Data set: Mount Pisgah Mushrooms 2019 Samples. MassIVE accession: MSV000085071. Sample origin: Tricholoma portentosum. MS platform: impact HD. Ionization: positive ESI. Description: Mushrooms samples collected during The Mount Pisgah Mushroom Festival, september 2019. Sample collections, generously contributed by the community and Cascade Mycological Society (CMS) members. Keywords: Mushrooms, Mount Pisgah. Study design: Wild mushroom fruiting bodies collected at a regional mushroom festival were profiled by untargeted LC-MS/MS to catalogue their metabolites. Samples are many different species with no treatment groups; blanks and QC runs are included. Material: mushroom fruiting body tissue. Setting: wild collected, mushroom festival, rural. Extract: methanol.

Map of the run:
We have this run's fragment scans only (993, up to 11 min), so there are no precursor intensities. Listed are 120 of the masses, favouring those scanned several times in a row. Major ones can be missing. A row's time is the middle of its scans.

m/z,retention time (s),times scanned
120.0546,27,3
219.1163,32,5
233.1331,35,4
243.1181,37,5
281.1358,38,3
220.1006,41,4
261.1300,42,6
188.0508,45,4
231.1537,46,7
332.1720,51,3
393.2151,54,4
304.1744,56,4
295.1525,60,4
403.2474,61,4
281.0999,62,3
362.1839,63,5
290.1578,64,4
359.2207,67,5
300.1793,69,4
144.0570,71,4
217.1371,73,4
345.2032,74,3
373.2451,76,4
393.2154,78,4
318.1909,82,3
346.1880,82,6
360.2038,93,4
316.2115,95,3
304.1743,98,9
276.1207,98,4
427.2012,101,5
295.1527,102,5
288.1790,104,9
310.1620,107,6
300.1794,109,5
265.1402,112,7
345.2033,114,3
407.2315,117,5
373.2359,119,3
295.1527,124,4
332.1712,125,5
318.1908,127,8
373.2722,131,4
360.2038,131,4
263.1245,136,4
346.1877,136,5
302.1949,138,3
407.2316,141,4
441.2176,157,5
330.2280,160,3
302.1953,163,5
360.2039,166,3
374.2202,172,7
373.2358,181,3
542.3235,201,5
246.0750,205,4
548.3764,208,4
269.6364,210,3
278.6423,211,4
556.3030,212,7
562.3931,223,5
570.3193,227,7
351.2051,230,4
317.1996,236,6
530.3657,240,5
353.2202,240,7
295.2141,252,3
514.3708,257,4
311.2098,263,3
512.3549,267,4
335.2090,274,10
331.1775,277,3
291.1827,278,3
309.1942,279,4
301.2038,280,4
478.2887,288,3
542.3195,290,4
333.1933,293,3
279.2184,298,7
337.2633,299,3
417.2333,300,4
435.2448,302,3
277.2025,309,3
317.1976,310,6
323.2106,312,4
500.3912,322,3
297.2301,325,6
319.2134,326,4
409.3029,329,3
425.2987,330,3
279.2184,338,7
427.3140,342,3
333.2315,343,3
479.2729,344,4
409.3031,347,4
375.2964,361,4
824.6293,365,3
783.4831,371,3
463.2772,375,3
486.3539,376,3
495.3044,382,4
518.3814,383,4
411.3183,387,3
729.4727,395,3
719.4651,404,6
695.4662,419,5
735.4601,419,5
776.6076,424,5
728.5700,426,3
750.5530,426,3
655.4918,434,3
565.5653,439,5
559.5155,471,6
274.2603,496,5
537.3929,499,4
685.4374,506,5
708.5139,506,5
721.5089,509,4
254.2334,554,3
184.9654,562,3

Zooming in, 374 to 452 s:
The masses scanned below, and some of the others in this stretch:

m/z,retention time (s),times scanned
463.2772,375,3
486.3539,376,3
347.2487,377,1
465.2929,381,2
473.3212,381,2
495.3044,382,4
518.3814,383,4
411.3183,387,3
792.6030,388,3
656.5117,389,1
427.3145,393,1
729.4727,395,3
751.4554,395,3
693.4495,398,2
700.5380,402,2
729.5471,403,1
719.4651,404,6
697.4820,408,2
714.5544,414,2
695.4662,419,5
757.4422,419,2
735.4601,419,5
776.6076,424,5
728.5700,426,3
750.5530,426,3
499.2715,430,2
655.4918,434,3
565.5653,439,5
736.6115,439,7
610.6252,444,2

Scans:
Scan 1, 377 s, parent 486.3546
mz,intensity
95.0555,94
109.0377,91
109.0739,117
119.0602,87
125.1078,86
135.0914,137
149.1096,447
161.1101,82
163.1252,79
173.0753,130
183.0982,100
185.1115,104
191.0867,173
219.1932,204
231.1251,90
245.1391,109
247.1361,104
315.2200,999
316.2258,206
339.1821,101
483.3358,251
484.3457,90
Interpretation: By mass alone: 135.0914 C8H11N2+, 125.1078 C7H13N2+, 119.0602 C7H7N2+.

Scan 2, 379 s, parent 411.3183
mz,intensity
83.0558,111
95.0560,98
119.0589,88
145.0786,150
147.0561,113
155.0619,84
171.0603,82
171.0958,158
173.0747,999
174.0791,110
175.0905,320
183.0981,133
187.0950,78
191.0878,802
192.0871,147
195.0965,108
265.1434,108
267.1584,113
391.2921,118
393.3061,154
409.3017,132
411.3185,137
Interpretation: Mass differences fit H2O to 393.3061.

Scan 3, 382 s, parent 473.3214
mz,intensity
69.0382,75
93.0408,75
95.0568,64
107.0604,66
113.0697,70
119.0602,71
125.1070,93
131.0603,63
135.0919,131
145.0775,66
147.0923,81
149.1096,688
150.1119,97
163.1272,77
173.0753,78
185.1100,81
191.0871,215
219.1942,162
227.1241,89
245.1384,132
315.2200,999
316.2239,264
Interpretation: By mass alone: 135.0919 C8H11N2+, 131.0603 C8H7N2+, 125.1070 C7H13N2+, 119.0602 C7H7N2+, 107.0604 C6H7N2+.

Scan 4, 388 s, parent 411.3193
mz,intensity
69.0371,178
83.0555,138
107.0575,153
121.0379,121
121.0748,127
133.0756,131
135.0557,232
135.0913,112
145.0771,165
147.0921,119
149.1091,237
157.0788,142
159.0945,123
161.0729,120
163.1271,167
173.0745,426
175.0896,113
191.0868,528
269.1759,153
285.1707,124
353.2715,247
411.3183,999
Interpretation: By mass alone: 147.0921 C9H11N2+, 135.0913 C8H11N2+, 133.0756 C8H9N2+.

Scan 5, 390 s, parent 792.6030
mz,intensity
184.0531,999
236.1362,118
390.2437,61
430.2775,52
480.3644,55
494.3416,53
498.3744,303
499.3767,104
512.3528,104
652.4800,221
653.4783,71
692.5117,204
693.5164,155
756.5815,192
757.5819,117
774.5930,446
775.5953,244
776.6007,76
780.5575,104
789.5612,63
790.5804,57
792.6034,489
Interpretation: Mass differences fit H2O to 774.5930, 2 H2O to 756.5815.

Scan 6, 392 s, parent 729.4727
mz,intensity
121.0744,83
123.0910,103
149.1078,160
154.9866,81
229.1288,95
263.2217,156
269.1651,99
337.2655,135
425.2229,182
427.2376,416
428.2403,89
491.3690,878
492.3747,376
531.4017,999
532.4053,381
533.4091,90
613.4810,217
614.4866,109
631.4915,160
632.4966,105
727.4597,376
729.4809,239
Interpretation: Mass differences fit H3PO4 to 631.4915. By mass alone: 123.0910 C7H11N2+.

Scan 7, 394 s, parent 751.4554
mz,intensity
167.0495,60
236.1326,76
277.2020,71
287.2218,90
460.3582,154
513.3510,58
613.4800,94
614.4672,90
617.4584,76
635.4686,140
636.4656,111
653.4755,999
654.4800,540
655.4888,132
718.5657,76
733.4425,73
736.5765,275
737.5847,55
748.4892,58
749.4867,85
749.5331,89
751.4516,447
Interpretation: Ion formula probably C39H69NaO10P+. Another ion of the same compound would help confirm this. Estimated probability 0.76.
Assigned peaks:
m/z 751.4516 precursor
m/z 733.4425 C39H67NaO9P+ (H2O lost)
m/z 655.4888 C39H68NaO6+ (HO4P lost)
m/z 654.4800 C39H67NaO6+•
m/z 653.4755 C39H66NaO6+ (H3PO4 lost)
m/z 613.4800 C37H66NaO5+
m/z 287.2218 C16H31O4+
m/z 277.2020 C14H29O5+
m/z 167.0495 C12H7O+

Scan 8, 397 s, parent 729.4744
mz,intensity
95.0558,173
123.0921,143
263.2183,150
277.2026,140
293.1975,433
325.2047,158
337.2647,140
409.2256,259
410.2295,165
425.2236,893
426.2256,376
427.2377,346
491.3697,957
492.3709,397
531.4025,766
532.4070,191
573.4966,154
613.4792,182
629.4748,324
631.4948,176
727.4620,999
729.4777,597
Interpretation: Mass differences fit H3PO4 to 631.4948. By mass alone: 123.0921 C7H11N2+.

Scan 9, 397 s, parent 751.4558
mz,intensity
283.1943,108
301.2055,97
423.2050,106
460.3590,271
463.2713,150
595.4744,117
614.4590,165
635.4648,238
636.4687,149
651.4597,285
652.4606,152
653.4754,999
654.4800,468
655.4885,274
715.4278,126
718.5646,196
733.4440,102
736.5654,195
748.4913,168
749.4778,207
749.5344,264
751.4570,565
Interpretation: Ion formula probably C39H69NaO10P+.

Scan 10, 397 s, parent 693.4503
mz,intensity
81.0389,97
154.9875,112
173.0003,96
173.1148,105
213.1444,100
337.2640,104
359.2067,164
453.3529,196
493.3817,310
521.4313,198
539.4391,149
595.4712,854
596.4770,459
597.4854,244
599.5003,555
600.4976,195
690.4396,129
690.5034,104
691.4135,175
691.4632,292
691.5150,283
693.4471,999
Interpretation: Tentatively the lipid PA 36:6 (C39H65O8P, [M+H]+).

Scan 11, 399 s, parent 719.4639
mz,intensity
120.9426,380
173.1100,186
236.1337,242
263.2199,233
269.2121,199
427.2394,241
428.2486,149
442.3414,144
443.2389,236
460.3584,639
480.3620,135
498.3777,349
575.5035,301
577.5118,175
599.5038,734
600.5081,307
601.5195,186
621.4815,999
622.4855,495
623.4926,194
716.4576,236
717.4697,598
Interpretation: Ion formula probably C39H69NaO8P+. This scan alone may not settle the call.

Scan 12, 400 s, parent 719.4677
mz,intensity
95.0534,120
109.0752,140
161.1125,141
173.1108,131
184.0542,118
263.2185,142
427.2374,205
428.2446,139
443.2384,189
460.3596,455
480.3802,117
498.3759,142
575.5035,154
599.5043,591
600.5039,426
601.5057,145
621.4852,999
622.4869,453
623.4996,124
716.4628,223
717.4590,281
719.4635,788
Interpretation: Tentatively the lipid PA 36:4 (C39H69O8P, [M+Na]+).

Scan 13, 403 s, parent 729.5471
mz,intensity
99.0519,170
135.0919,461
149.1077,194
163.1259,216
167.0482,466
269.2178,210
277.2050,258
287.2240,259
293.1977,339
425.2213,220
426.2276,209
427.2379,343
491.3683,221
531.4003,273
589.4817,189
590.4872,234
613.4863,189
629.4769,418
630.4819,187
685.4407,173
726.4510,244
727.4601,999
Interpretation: By mass alone: 149.1077 C9H13N2+, 135.0919 C8H11N2+.

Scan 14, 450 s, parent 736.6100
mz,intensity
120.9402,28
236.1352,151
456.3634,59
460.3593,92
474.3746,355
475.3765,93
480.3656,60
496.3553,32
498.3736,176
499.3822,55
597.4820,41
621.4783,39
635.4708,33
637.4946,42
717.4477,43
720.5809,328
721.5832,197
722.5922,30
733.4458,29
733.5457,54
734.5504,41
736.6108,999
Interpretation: Not annotated.

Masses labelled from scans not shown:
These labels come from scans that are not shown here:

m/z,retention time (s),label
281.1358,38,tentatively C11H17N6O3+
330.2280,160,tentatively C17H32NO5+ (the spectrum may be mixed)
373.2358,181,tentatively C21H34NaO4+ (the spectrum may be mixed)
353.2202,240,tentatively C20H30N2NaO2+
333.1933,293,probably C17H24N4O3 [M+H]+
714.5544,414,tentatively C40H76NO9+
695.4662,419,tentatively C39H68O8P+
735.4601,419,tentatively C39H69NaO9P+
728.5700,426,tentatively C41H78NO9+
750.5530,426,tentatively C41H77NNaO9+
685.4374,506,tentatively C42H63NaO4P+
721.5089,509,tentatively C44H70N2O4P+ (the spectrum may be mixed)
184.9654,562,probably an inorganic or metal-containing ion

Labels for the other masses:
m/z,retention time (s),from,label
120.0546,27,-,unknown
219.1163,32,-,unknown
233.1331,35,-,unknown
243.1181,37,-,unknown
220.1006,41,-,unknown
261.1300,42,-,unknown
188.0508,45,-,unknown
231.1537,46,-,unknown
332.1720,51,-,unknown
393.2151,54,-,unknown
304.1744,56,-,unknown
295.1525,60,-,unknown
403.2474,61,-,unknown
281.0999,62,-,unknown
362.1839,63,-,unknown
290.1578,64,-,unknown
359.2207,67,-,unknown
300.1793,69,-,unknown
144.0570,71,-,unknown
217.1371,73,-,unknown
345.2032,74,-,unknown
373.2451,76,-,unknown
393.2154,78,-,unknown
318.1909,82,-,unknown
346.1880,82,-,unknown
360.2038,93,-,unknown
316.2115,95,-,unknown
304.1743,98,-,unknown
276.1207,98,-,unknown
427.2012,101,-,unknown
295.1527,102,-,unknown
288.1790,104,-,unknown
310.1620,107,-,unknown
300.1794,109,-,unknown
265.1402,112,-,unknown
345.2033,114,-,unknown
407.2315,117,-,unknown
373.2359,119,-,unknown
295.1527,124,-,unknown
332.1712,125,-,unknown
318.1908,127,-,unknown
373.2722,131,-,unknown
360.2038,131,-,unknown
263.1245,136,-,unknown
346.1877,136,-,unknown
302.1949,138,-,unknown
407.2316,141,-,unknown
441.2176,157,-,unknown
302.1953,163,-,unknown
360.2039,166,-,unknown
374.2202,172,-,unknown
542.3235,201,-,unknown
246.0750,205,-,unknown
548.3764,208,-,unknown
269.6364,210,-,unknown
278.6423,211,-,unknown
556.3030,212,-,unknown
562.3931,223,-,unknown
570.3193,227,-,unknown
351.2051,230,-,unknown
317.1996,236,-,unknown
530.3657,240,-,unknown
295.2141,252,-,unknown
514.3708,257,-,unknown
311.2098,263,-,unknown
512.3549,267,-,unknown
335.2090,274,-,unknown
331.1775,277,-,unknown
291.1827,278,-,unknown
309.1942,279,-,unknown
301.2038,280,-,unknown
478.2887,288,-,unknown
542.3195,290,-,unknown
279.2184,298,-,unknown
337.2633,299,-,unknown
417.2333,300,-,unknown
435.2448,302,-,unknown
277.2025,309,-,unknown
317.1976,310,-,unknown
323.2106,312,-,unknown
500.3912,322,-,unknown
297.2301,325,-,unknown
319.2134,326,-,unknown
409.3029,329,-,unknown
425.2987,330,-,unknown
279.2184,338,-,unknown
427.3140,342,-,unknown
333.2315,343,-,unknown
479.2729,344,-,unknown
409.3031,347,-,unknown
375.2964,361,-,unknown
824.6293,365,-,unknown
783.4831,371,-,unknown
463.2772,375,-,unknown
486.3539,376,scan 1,unknown
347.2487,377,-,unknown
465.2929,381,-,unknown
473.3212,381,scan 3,unknown
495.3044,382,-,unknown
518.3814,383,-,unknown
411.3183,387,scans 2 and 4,unknown
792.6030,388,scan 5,unknown
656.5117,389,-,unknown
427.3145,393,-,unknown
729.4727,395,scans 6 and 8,unknown
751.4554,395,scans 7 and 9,tentatively C39H69NaO10P+
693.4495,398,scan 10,"tentatively PA 36:6, C39H65O8P [M+H]+"
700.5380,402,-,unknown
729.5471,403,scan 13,unknown
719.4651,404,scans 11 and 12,"tentatively PA 36:4, C39H69O8P [M+Na]+"
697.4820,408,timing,probably [M+H]+ of the molecule that gives 719.4651 (tentatively PA 36:4)
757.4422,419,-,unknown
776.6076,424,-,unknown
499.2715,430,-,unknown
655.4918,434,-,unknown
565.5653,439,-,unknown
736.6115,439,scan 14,unknown
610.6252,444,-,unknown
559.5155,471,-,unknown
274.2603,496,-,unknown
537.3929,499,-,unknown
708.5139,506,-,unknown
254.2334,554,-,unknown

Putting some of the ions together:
- At 404 s, 2 masses probably come from one molecule, tentatively PA 36:4 (C39H69O8P): 719.4651 [M+Na]+ and 697.4820 [M+H]+.